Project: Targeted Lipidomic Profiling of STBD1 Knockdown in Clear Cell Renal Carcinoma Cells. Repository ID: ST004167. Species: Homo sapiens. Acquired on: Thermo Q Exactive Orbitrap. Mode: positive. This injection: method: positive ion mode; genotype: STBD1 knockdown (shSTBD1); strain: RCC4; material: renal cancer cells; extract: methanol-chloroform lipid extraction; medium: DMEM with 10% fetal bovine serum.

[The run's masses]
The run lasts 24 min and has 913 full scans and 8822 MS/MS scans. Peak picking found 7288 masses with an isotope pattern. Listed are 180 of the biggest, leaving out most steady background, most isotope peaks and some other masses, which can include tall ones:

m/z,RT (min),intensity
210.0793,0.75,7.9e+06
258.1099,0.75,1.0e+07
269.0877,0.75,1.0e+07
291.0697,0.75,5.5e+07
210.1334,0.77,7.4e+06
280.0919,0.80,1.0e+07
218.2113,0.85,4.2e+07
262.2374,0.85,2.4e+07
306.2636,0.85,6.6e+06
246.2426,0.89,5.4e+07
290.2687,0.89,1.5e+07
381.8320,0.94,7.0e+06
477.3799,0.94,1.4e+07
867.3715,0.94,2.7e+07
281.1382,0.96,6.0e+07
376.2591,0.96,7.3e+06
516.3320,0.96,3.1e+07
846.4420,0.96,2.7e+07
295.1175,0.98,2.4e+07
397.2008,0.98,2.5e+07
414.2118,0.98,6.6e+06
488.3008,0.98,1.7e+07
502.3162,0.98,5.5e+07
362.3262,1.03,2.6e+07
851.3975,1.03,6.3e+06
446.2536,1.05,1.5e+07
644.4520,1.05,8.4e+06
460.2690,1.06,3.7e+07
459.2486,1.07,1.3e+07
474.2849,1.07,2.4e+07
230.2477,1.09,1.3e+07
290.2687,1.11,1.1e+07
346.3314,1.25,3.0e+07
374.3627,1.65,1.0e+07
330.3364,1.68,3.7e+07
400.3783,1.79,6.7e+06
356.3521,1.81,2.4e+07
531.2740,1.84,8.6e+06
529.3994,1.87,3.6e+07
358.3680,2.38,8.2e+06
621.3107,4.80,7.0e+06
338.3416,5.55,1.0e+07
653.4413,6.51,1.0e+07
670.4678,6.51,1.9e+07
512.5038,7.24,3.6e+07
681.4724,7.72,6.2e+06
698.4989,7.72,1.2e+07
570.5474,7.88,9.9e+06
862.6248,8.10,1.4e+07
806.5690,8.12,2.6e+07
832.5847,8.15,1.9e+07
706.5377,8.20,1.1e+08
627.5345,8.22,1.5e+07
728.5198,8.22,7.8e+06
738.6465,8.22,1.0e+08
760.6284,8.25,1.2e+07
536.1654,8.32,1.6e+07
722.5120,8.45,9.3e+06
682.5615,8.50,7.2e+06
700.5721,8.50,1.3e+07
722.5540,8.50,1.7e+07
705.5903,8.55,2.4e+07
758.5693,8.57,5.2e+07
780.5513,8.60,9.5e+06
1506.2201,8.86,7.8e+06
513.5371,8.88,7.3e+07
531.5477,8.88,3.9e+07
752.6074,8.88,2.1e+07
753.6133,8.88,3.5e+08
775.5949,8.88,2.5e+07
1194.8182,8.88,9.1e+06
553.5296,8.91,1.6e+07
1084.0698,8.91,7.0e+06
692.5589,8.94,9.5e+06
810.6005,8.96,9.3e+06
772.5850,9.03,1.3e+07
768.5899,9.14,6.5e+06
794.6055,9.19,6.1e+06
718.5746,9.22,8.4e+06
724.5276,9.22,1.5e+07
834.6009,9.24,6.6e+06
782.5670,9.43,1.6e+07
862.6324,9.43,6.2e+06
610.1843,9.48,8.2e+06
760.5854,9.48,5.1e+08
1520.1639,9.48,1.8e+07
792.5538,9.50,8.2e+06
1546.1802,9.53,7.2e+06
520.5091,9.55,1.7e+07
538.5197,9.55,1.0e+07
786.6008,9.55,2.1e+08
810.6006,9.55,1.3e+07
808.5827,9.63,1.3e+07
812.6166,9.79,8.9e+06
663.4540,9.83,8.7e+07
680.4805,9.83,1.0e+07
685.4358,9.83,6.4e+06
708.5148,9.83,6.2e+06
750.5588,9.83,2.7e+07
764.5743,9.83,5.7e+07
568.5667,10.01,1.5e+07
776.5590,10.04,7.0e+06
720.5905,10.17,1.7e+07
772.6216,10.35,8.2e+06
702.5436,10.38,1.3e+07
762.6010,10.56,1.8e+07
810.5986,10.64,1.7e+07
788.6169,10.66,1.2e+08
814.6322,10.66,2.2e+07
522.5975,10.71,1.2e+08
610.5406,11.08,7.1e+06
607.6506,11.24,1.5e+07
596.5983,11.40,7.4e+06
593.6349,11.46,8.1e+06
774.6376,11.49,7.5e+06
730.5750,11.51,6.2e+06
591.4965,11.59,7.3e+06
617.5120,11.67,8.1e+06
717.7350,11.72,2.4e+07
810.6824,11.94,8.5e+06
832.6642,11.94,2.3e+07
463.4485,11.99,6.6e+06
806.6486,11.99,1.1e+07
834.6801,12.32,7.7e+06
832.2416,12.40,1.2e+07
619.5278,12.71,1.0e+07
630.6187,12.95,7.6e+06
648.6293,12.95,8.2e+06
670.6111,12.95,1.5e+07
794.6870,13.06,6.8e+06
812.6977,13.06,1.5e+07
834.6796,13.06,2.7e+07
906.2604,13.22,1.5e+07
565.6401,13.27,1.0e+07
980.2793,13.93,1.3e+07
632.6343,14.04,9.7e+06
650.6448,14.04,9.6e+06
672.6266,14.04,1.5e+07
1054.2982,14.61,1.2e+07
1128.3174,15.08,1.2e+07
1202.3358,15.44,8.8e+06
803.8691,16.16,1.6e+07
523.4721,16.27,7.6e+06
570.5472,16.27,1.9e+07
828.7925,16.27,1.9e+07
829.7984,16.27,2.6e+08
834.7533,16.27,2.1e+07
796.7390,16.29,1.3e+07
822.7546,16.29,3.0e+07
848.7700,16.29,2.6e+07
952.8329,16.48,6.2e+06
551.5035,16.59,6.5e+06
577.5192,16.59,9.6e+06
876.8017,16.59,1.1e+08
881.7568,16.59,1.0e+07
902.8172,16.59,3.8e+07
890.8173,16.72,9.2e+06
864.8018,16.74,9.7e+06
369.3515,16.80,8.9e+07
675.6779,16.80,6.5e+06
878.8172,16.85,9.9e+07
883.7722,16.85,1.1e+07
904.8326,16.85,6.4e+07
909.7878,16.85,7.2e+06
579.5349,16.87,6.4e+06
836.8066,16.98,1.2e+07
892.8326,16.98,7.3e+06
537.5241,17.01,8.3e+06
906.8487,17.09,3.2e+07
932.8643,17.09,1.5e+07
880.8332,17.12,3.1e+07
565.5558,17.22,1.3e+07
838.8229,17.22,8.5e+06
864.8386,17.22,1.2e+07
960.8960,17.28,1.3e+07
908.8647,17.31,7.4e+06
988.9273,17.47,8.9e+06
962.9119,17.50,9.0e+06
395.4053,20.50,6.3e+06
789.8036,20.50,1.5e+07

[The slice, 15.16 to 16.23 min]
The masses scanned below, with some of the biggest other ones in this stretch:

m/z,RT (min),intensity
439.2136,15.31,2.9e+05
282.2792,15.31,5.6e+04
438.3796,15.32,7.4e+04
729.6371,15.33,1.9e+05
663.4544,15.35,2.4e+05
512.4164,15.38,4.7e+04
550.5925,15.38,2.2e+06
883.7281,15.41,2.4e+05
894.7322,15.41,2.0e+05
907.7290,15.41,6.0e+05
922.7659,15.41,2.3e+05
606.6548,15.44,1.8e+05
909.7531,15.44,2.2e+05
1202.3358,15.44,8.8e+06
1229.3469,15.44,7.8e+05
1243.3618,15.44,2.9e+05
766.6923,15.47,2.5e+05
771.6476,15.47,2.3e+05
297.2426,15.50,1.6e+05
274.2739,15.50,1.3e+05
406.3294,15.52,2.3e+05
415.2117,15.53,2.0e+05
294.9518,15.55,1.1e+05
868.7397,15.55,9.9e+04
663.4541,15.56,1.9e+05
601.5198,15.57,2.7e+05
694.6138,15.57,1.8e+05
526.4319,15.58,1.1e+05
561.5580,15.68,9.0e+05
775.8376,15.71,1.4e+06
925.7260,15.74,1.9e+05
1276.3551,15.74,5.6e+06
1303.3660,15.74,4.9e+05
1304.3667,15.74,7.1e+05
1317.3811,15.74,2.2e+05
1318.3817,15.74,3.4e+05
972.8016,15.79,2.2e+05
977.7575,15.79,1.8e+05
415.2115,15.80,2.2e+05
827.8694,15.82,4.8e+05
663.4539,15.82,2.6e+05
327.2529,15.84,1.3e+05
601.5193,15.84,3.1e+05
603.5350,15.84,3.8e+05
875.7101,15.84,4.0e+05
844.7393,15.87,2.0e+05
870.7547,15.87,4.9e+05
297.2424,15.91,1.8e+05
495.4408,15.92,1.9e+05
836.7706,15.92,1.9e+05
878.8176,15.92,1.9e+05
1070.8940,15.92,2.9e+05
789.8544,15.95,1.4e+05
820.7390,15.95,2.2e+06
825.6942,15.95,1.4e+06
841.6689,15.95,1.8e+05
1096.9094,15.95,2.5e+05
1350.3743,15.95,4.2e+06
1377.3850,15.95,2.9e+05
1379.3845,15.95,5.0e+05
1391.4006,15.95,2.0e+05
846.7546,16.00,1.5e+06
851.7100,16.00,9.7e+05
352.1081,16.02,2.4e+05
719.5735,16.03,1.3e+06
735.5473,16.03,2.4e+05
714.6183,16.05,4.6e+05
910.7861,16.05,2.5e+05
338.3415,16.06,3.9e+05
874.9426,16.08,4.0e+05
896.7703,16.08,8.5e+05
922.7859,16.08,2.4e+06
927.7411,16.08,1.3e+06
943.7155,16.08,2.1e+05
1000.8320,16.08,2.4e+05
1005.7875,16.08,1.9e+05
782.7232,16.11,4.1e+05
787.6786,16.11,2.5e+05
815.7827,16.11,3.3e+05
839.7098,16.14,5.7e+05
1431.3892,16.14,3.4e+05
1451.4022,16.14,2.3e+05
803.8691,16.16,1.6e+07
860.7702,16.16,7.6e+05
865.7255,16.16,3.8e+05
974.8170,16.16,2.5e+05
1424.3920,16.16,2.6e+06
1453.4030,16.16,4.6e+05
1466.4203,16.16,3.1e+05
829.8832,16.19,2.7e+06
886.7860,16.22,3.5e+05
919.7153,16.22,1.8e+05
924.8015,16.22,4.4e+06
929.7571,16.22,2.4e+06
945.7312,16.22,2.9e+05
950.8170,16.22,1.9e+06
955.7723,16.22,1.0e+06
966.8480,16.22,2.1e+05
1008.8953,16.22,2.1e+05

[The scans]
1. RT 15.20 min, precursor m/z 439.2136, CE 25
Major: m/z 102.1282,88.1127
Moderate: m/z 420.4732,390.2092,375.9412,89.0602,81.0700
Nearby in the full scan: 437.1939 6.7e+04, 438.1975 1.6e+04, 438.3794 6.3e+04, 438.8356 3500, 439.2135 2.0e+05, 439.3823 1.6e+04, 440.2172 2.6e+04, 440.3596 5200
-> By mass alone: 102.1282 C6H16N+, 89.0602 C4H9O2+, 88.1127 C5H14N+, 81.0700 C6H9+.

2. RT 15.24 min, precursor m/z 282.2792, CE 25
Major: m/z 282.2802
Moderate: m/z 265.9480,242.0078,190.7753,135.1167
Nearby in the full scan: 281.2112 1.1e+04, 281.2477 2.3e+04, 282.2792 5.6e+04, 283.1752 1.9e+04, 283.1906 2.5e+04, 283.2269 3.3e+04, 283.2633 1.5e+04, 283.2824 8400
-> Composition C18H36NO+; not identified further.

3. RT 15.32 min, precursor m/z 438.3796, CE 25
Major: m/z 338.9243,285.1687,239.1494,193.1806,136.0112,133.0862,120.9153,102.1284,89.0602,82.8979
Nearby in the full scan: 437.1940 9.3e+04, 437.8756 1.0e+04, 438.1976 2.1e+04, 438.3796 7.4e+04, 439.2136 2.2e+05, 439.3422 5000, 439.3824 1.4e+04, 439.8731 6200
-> Best ion formula, uncertain: C23H52NO6+.
Peak assignments:
239.1494 C10H23O6+

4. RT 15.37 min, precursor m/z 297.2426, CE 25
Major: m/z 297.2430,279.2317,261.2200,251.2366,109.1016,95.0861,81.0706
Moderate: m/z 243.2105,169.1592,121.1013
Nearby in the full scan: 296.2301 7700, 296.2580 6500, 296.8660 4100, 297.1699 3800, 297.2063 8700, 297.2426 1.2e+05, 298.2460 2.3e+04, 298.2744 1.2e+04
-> Composition C18H33O3+; not identified further.
Peak assignments:
297.2430 precursor
169.1592 C11H21O+
121.1013 C9H13+
109.1016 C8H13+
95.0861 C7H11+
81.0706 C6H9+

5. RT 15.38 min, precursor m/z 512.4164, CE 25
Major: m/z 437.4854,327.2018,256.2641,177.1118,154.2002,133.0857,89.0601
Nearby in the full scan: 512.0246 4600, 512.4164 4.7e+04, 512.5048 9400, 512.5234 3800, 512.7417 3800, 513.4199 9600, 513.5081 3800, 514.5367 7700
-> Best ion formula, uncertain: C26H58NO8+. This scan alone may not settle the call.
Peak assignments:
327.2018 C14H31O8+
256.2641 C16H34NO+
133.0857 C6H13O3+
89.0601 C4H9O2+

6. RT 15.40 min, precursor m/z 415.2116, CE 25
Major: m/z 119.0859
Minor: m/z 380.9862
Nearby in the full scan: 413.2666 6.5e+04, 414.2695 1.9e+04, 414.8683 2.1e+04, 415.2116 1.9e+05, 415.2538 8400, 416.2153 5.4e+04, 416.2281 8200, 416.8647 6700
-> Best ion formula, uncertain: C24H31O6+.
Candidates, with the chance of each:
Schizandrin, COc1cc2c(c(OC)c1OC)-c1c(cc(OC)c(OC)c1OC)CC(C)(O)C(C)C2 as [M+H-H2O]+ 47%
Dimethyldibenzylidene sorbitol, Cc1ccc(C2OC3COC(c4ccc(C)c(C)c4)OC3C(C(O)CO)O2)cc1C as [M+H]+ 5%
not listed 48%
Peak assignments:
119.0859 C9H11+

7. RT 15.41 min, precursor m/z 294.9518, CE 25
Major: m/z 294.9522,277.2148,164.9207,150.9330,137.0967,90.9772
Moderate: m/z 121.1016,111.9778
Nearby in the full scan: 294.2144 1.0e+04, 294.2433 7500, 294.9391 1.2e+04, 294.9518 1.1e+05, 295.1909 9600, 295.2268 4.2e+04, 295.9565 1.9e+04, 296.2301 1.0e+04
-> Likely inorganic or metal-containing ion. This scan alone may not settle the call.

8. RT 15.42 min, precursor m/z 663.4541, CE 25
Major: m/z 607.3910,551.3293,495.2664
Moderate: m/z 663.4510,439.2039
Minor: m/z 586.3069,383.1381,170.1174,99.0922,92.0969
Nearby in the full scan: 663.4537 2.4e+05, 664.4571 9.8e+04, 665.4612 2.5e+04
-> C42H63O4P, seen as [M+H]+. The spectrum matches Tris(2,4-di-tert-butylphenyl)phosphate, CC(C)(C)c1ccc(OP(=O)(Oc2ccc(C(C)(C)C)cc2C(C)(C)C)Oc2ccc(C(C)(C)C)cc2C(C)(C)C)c(C(C)(C)C)c1 (MSI level 2). Compound class: Organic acids and derivatives > Organic phosphoric acids and derivatives.
Peak assignments:
663.4510 precursor
551.3293 C34H48O4P+

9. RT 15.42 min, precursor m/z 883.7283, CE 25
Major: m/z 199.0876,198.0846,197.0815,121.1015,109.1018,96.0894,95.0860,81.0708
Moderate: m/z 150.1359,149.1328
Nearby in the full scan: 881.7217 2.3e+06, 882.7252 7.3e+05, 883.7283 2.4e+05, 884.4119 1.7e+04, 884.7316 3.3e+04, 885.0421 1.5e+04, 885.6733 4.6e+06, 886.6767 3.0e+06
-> By mass alone: 149.1328 C11H17+, 121.1015 C9H13+, 109.1018 C8H13+, 95.0860 C7H11+.

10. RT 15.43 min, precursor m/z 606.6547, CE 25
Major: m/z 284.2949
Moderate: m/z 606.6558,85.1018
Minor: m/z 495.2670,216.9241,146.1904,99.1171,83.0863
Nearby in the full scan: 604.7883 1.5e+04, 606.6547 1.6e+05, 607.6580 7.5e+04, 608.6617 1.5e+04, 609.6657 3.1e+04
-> Best ion formula, uncertain: C41H84NO+.

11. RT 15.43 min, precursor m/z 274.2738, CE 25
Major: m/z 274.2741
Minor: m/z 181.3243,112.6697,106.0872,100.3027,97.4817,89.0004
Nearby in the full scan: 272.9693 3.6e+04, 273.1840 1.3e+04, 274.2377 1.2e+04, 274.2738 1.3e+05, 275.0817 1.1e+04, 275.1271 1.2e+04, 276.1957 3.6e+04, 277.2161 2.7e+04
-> Best ion formula, uncertain: C16H36NO2+. This scan alone may not settle the call.

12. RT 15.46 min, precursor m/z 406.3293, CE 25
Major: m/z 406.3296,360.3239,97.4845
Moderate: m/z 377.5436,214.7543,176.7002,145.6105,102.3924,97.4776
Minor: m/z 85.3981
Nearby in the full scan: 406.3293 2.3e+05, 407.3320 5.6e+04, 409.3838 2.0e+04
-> Best ion formula, uncertain: C23H45NNaO3+. This scan alone may not settle the call.

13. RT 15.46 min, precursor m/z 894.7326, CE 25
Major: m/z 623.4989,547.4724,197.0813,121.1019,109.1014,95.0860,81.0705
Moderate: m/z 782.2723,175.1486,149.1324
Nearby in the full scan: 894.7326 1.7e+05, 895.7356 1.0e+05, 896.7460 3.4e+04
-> By mass alone: 121.1019 C9H13+, 109.1014 C8H13+, 95.0860 C7H11+, 81.0705 C6H9+.

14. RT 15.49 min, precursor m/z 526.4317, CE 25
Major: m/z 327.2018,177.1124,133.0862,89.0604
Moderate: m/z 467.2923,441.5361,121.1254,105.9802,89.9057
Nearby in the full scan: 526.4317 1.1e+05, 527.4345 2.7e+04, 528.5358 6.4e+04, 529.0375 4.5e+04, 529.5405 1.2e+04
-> Ion C27H60NO8+, likely [M+NH4]+ of C27H56O8; structure open.
Candidates for C27H56O8 [M+NH4]+, with the chance of each:
CCCCCCCCCCCCCOCCOCCOCCOCCOCCOCCOCCO 19%
CCCCCCCCCCCC(C)OCCOCCOCCOCCOCCOCCOCCO (in silico) 10%
not listed 71%
Peak assignments:
327.2018 C14H31O8+

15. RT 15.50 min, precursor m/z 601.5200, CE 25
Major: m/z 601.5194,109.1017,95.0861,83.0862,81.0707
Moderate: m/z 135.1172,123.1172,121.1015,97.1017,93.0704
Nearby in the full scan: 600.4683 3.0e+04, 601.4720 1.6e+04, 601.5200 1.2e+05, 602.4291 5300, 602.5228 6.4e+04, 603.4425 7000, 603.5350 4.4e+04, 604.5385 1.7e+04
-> Ion C39H69O4+, likely [M+H-H2O]+ of C39H70O5; structure open. Class: Glycerolipids.
Peak assignments:
601.5194 precursor
135.1172 C10H15+
123.1172 C9H15+
121.1015 C9H13+
109.1017 C8H13+
97.1017 C7H13+
95.0861 C7H11+
93.0704 C7H9+
83.0862 C6H11+
81.0707 C6H9+

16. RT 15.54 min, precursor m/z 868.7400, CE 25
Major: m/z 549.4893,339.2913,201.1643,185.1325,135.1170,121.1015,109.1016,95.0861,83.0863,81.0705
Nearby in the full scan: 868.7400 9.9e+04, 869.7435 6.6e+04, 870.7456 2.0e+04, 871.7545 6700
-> Ion C55H98NO6+, likely [M+NH4]+ of C55H94O6; structure open. Class: Glycerolipids.
Peak assignments:
549.4893 C35H65O4+
339.2913 C21H39O3+
201.1643 C15H21+
185.1325 C14H17+
135.1170 C10H15+
121.1015 C9H13+
109.1016 C8H13+
95.0861 C7H11+
83.0863 C6H11+
81.0705 C6H9+

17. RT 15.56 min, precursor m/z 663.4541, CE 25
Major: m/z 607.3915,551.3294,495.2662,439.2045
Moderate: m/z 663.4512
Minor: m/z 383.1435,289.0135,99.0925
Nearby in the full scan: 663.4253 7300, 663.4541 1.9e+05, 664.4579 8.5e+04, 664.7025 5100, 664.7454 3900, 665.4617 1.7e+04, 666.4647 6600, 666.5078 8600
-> [M+H]+ of Tris(2,4-di-tert-butylphenyl)phosphate (C42H63O4P); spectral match. c1cc(OP(=O)(Oc2ccc(C(C)(C)C)cc2C(C)(C)C)Oc2ccc(C(C)(C)C)cc2C(C)(C)C)c(C(C)(C)C)cc1C(C)(C)C. Belongs to Organic acids and derivatives > Organic phosphoric acids and derivatives.
Peak assignments:
663.4512 precursor
551.3294 C34H48O4P+
439.2045 C26H32O4P+
383.1435 C22H24O4P+

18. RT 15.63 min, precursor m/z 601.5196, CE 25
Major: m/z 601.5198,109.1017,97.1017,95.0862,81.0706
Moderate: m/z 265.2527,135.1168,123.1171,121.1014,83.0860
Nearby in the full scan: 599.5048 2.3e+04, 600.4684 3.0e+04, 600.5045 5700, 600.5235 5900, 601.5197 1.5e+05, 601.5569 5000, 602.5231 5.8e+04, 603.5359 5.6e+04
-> Ion C39H69O4+, likely [M+H-H2O]+ of C39H70O5; structure open. Class: Glycerolipids.
Peak assignments:
601.5198 precursor
135.1168 C10H15+
123.1171 C9H15+
121.1014 C9H13+
109.1017 C8H13+
97.1017 C7H13+
95.0862 C7H11+
83.0860 C6H11+
81.0706 C6H9+

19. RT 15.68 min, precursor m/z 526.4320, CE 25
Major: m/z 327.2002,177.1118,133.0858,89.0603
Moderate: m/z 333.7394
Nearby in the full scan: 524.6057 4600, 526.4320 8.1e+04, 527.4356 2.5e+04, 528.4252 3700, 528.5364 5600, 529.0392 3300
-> Ion C27H60NO8+, likely [M+NH4]+ of C27H56O8; structure open. Class: Organooxygen compounds.
Candidates for C27H56O8 [M+NH4]+, with the chance of each:
CCCCCCCCCCCCCOCCOCCOCCOCCOCCOCCOCCO 19%
CCCCCCCCCCCC(C)OCCOCCOCCOCCOCCOCCOCCO (in silico) 10%
not listed 71%

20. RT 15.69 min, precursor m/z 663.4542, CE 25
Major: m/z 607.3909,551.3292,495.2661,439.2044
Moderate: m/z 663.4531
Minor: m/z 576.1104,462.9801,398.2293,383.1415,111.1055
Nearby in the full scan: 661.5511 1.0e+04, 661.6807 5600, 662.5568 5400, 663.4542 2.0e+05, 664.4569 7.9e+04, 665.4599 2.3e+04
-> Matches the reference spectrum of Tris(2,4-di-tert-butylphenyl)phosphate. Formula C42H63O4P, ion [M+H]+, structure CC(C)(C)c1ccc(OP(=O)(Oc2ccc(C(C)(C)C)cc2C(C)(C)C)Oc2ccc(C(C)(C)C)cc2C(C)(C)C)c(C(C)(C)C)c1. Class: Organic phosphoric acids and derivatives.
Peak assignments:
663.4531 precursor
551.3292 C34H48O4P+
439.2044 C26H32O4P+
383.1415 C22H24O4P+

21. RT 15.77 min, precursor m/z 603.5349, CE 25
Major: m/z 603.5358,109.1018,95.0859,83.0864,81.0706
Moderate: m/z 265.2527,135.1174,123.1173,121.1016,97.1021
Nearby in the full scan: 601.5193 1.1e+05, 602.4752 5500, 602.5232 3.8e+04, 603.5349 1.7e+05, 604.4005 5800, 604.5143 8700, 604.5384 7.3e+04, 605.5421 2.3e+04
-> Composition C39H71O4+; not identified further. Class: Glycerolipids.
Peak assignments:
603.5358 precursor
135.1174 C10H15+
123.1173 C9H15+
121.1016 C9H13+
109.1018 C8H13+
97.1021 C7H13+
95.0859 C7H11+
83.0864 C6H11+
81.0706 C6H9+

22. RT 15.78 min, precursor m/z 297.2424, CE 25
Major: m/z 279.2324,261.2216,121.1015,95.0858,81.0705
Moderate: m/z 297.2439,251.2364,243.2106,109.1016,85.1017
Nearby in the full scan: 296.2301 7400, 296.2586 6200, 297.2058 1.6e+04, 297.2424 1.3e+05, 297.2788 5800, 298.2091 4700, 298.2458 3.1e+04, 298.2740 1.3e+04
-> Composition C18H33O3+; not identified further.
Peak assignments:
297.2439 precursor
279.2324 C18H31O2+ (H2O lost)
261.2216 C18H29O+ (2 H2O lost)
121.1015 C9H13+
109.1016 C8H13+
95.0858 C7H11+
85.1017 C6H13+
81.0705 C6H9+

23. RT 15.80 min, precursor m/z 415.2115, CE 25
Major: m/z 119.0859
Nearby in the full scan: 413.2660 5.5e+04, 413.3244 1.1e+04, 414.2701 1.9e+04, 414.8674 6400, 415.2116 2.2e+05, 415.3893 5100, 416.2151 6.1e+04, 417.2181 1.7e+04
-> Composition C24H31O6+; not identified further.
Candidates, with the chance of each:
Dimethyldibenzylidene sorbitol, Cc1ccc(C2OC3COC(c4ccc(C)c(C)c4)OC3C(C(O)CO)O2)cc1C as [M+H]+ 25%
CCc1ccc(C2OC3COC(c4ccc(CC)cc4)OC3C(C(O)CO)O2)cc1 as [M+H]+ 6%
Schizandrin, COc1cc2c(c(OC)c1OC)-c1c(cc(OC)c(OC)c1OC)CC(C)(O)C(C)C2 as [M+H-H2O]+ 6%
not listed 63%
Peak assignments:
119.0859 C9H11+

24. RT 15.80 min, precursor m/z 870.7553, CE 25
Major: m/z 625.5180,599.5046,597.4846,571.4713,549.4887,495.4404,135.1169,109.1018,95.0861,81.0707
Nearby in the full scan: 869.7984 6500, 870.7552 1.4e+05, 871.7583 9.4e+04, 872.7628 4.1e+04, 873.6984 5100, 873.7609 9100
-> triacylglycerol; TG 52:5; C55H96O6; [M+NH4]+.
Peak assignments:
599.5046 C39H67O4+
549.4887 C35H65O4+
135.1169 C10H15+
109.1018 C8H13+
95.0861 C7H11+
81.0707 C6H9+

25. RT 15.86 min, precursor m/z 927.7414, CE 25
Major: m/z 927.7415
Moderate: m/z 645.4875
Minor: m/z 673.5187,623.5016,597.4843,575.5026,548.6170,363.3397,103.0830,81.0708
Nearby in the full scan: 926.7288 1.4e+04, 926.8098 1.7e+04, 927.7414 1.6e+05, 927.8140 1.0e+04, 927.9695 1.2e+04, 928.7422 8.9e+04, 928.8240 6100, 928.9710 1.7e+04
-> Ion C59H100NaO6+, likely [M+Na]+ of C59H100O6; structure open. Class: Glycerolipids.
Peak assignments:
927.7415 precursor
673.5187 C43H70NaO4+
645.4875 C41H66NaO4+
575.5026 C35H68NaO4+
81.0708 C6H9+

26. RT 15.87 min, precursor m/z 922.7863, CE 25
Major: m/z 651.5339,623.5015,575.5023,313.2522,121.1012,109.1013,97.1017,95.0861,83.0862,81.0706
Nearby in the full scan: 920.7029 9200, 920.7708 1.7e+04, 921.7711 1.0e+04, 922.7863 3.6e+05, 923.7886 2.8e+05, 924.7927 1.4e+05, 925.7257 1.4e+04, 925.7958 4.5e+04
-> Elutes with scan 25, and the two masses fit one molecule, C59H100O6, as [M+Na]+ there and [M+NH4]+ here. Lipid: TG 56:7 (C59H100O6, [M+NH4]+).
Peak assignments:
121.1012 C9H13+
109.1013 C8H13+
97.1017 C7H13+
95.0861 C7H11+
83.0862 C6H11+
81.0706 C6H9+

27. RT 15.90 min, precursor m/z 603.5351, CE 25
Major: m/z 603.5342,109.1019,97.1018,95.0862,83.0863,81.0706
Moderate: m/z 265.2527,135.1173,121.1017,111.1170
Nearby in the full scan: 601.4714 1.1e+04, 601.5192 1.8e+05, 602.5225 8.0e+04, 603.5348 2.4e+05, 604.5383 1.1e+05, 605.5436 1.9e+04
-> Composition C39H71O4+; not identified further. Class: Glycerolipids.
Peak assignments:
603.5342 precursor
135.1173 C10H15+
121.1017 C9H13+
111.1170 C8H15+
109.1019 C8H13+
97.1018 C7H13+
95.0862 C7H11+
83.0863 C6H11+
81.0706 C6H9+

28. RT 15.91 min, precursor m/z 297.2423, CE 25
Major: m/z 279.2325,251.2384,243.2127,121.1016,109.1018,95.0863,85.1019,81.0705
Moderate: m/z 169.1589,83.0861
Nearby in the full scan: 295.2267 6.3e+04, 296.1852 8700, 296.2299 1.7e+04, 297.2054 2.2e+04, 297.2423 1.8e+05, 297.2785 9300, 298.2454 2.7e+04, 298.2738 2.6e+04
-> Composition C18H33O3+; not identified further.
Peak assignments:
279.2325 C18H31O2+ (H2O lost)
251.2384 C17H31O+ (CH2O2 lost)
243.2127 C18H27+ (3 H2O lost)
169.1589 C11H21O+
121.1016 C9H13+
109.1018 C8H13+
95.0863 C7H11+
85.1019 C6H13+
83.0861 C6H11+
81.0705 C6H9+

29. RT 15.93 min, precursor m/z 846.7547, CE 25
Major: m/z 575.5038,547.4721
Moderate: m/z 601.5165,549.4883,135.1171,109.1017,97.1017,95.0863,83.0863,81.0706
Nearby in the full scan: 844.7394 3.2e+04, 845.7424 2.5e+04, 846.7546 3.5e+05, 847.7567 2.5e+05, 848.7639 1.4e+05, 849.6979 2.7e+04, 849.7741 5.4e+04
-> Level 3: TG 50:3 | C53H96O6 | [M+NH4]+. Only the total of carbons and double bonds is known.
Peak assignments:
135.1171 C10H15+
109.1017 C8H13+
97.1017 C7H13+
95.0863 C7H11+
83.0863 C6H11+
81.0706 C6H9+

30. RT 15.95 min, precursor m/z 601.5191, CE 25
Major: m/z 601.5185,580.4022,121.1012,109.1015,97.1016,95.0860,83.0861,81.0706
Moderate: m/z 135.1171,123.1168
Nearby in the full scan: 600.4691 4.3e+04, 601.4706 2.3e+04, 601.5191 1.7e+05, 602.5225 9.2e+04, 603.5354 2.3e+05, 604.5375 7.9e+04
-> Composition C39H69O4+; not identified further. Class: Glycerolipids.
Peak assignments:
601.5185 precursor
135.1171 C10H15+
123.1168 C9H15+
121.1012 C9H13+
109.1015 C8H13+
97.1016 C7H13+
95.0860 C7H11+
83.0861 C6H11+
81.0706 C6H9+

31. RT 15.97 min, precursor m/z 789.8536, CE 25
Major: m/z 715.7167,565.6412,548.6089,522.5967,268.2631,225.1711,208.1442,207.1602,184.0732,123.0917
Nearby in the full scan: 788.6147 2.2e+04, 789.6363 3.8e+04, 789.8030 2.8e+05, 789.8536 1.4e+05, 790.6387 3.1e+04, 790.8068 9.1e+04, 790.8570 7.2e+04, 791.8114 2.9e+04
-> By mass alone: 123.0917 C7H11N2+. The spectrum may be mixed.

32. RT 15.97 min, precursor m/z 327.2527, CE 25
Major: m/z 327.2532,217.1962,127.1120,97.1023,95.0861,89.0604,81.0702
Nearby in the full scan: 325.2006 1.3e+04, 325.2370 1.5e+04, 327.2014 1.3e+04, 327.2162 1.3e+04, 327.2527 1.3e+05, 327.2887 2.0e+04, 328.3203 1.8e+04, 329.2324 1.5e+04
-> Ion C19H35O4+, likely [M+H]+ of C19H34O4; structure open.
Peak assignments:
327.2532 precursor
217.1962 C16H25+
127.1120 C8H15O+
97.1023 C7H13+
95.0861 C7H11+
81.0702 C6H9+

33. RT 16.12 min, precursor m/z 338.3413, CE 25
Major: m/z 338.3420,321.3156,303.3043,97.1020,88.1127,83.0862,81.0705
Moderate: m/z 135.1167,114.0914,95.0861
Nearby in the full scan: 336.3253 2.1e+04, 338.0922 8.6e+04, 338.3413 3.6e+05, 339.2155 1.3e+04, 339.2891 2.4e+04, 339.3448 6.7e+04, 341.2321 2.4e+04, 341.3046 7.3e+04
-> Ion C22H44NO+, likely [M+H]+ of C22H43NO; structure open.
Peak assignments:
338.3420 precursor
135.1167 C10H15+
114.0914 C6H12NO+
97.1020 C7H13+
95.0861 C7H11+
88.1127 C5H14N+
83.0862 C6H11+
81.0705 C6H9+

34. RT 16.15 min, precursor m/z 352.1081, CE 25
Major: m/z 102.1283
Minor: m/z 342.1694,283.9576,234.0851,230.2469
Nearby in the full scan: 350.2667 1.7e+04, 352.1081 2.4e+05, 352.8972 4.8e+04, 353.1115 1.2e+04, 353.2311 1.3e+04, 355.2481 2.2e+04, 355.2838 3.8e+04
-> Tentative formulas, best first: C9H22NO13+, score 0.14. By mass alone: 102.1283 C6H16N+.

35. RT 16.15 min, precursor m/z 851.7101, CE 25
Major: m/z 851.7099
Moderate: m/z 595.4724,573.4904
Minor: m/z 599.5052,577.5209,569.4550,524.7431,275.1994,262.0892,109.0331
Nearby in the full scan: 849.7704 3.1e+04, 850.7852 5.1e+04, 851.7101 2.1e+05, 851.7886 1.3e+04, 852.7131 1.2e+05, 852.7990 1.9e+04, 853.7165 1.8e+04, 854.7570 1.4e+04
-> This mass peaks at the same time as that of scan 29, and together they fit one molecule, C53H96O6, as [M+NH4]+ there and [M+Na]+ here. The ion is then C53H96NaO6+.
Peak assignments:
851.7099 precursor
595.4724 C37H64NaO4+
573.4904 C37H65O4+
569.4550 C35H62NaO4+
275.1994 C16H28NaO2+

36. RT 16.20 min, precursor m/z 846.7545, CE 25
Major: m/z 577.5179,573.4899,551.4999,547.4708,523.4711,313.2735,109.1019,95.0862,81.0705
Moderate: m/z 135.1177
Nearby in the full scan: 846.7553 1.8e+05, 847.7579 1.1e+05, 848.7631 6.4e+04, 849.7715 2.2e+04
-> Composition C53H100NO6+; not identified further. This scan alone may not settle the call.

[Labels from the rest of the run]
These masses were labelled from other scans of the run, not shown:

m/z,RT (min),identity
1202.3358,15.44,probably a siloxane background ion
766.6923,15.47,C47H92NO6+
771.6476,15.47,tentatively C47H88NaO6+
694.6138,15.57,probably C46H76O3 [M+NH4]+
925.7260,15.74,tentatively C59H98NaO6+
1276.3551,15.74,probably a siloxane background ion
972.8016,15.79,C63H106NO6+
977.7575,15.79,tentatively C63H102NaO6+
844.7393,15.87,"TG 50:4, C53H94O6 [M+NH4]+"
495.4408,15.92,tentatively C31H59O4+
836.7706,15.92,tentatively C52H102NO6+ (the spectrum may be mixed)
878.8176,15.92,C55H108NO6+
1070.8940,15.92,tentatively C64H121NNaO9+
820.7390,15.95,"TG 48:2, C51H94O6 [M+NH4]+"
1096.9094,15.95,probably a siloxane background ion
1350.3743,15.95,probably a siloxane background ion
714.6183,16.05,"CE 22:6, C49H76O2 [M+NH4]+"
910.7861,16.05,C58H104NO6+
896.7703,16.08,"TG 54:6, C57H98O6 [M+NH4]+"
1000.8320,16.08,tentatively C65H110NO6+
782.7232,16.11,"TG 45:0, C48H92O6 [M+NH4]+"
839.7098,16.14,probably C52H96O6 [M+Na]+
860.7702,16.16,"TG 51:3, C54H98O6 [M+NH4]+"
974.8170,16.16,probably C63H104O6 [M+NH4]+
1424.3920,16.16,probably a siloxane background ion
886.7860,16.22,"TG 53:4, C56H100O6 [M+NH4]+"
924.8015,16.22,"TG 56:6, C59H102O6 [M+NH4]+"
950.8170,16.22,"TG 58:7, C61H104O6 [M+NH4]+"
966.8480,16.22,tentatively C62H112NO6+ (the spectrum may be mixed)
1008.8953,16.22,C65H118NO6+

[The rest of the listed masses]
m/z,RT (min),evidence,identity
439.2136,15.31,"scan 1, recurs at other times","unassigned (perhaps background, or a peak's tail)"
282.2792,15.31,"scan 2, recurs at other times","probably C18H36NO+ (perhaps background, or a peak's tail)"
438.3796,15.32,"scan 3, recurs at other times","tentatively C23H52NO6+ (perhaps background, or a peak's tail)"
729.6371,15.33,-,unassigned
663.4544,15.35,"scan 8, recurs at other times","putatively Tris(2,4-di-tert-butylphenyl)phosphate, C42H63O4P [M+H]+, usually a lab contaminant (perhaps background, or a peak's tail)"
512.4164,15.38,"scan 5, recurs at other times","tentatively C26H58NO8+ (perhaps background, or a peak's tail)"
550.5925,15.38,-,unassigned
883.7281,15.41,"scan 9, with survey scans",probably an isotope peak of 880.7180
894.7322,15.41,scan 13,unassigned
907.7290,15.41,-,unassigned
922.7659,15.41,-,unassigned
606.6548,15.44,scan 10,tentatively C41H84NO+
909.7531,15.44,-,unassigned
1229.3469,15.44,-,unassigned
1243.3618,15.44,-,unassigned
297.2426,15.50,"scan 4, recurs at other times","C18H33O3+ (perhaps background, or a peak's tail)"
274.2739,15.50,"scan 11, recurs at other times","tentatively C16H36NO2+ (perhaps background, or a peak's tail)"
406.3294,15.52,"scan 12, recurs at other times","tentatively C23H45NNaO3+ (perhaps background, or a peak's tail)"
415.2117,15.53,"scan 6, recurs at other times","tentatively C24H31O6+ (perhaps background, or a peak's tail)"
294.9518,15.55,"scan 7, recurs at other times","probably an inorganic or metal-containing ion (perhaps background, or a peak's tail)"
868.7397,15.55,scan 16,probably C55H94O6 [M+NH4]+
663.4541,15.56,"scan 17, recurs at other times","putatively Tris(2,4-di-tert-butylphenyl)phosphate, C42H63O4P [M+H]+, usually a lab contaminant (perhaps background, or a peak's tail)"
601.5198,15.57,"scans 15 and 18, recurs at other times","probably C39H70O5 [M+H-H2O]+ (perhaps background, or a peak's tail)"
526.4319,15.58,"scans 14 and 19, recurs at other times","probably C27H56O8 [M+NH4]+ (perhaps background, or a peak's tail)"
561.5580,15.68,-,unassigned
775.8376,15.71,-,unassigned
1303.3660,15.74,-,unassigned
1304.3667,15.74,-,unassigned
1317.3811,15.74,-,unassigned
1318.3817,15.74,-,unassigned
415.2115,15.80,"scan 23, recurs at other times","C24H31O6+ (perhaps background, or a peak's tail)"
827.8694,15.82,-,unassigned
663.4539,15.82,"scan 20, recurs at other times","putatively Tris(2,4-di-tert-butylphenyl)phosphate, C42H63O4P [M+H]+, usually a lab contaminant (perhaps background, or a peak's tail)"
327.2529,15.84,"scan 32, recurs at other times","probably C19H34O4 [M+H]+ (perhaps background, or a peak's tail)"
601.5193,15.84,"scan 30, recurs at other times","C39H69O4+ (perhaps background, or a peak's tail)"
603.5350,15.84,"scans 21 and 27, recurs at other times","C39H71O4+ (perhaps background, or a peak's tail)"
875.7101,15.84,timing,probably [M+Na]+ of the molecule that gives 870.7547 (TG 52:5)
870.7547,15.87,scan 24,"TG 52:5, C55H96O6 [M+NH4]+"
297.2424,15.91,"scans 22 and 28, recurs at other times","C18H33O3+ (perhaps background, or a peak's tail)"
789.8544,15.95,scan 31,unassigned
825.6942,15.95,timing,probably [M+Na]+ of the molecule that gives 820.7390 (TG 48:2)
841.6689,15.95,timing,probably [M+K]+ of the molecule that gives 820.7390 (TG 48:2)
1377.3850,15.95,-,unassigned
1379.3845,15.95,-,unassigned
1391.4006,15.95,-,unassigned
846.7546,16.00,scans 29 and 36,"TG 50:3, C53H96O6 [M+NH4]+"
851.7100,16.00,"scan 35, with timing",probably [M+Na]+ of the molecule that gives 846.7546 (TG 50:3)
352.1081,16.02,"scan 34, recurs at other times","unassigned (perhaps background, or a peak's tail)"
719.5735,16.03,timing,probably [M+Na]+ of the molecule that gives 714.6183 (CE 22:6)
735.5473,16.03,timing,probably [M+K]+ of the molecule that gives 714.6183 (CE 22:6)
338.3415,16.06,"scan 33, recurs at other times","probably C22H43NO [M+H]+ (perhaps background, or a peak's tail)"
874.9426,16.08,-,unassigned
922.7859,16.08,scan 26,"TG 56:7, C59H100O6 [M+NH4]+"
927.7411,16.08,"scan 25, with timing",probably [M+Na]+ of the molecule that gives 922.7859 (TG 56:7)
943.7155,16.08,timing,probably [M+K]+ of the molecule that gives 922.7859 (TG 56:7)
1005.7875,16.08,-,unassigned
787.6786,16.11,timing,probably [M+Na]+ of the molecule that gives 782.7232 (TG 45:0)
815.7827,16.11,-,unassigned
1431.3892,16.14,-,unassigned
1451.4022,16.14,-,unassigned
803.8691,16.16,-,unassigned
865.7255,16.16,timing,probably [M+Na]+ of the molecule that gives 860.7702 (TG 51:3)
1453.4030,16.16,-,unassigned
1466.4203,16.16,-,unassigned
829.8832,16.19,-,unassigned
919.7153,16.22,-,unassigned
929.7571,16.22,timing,probably [M+Na]+ of the molecule that gives 924.8015 (TG 56:6)
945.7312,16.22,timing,probably [M+K]+ of the molecule that gives 924.8015 (TG 56:6)
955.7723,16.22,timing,probably [M+Na]+ of the molecule that gives 950.8170 (TG 58:7)

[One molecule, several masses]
- At 15.87 min, 2 masses probably come from one molecule, TG 52:5 (C55H96O6): 870.7547 [M+NH4]+ and 875.7101 [M+Na]+.
- At 15.95 min, 3 masses probably come from one molecule, TG 48:2 (C51H94O6): 820.7390 [M+NH4]+, 825.6942 [M+Na]+ and 841.6689 [M+K]+.
- At 16.00 min, 2 masses probably come from one molecule, TG 50:3 (C53H96O6): 846.7546 [M+NH4]+ and 851.7100 [M+Na]+.
- At 16.05 min, 3 masses probably come from one molecule, CE 22:6 (C49H76O2): 714.6183 [M+NH4]+, 719.5735 [M+Na]+ and 735.5473 [M+K]+.
- At 16.08 min, 3 masses probably come from one molecule, TG 56:7 (C59H100O6): 922.7859 [M+NH4]+, 927.7411 [M+Na]+ and 943.7155 [M+K]+.
- At 16.11 min, 2 masses probably come from one molecule, TG 45:0 (C48H92O6): 782.7232 [M+NH4]+ and 787.6786 [M+Na]+.
- At 16.16 min, 2 masses probably come from one molecule, TG 51:3 (C54H98O6): 860.7702 [M+NH4]+ and 865.7255 [M+Na]+.
- At 16.22 min, 3 masses probably come from one molecule, TG 56:6 (C59H102O6): 924.8015 [M+NH4]+, 929.7571 [M+Na]+ and 945.7312 [M+K]+.
- At 16.22 min, 2 masses probably come from one molecule, TG 58:7 (C61H104O6): 950.8170 [M+NH4]+ and 955.7723 [M+Na]+.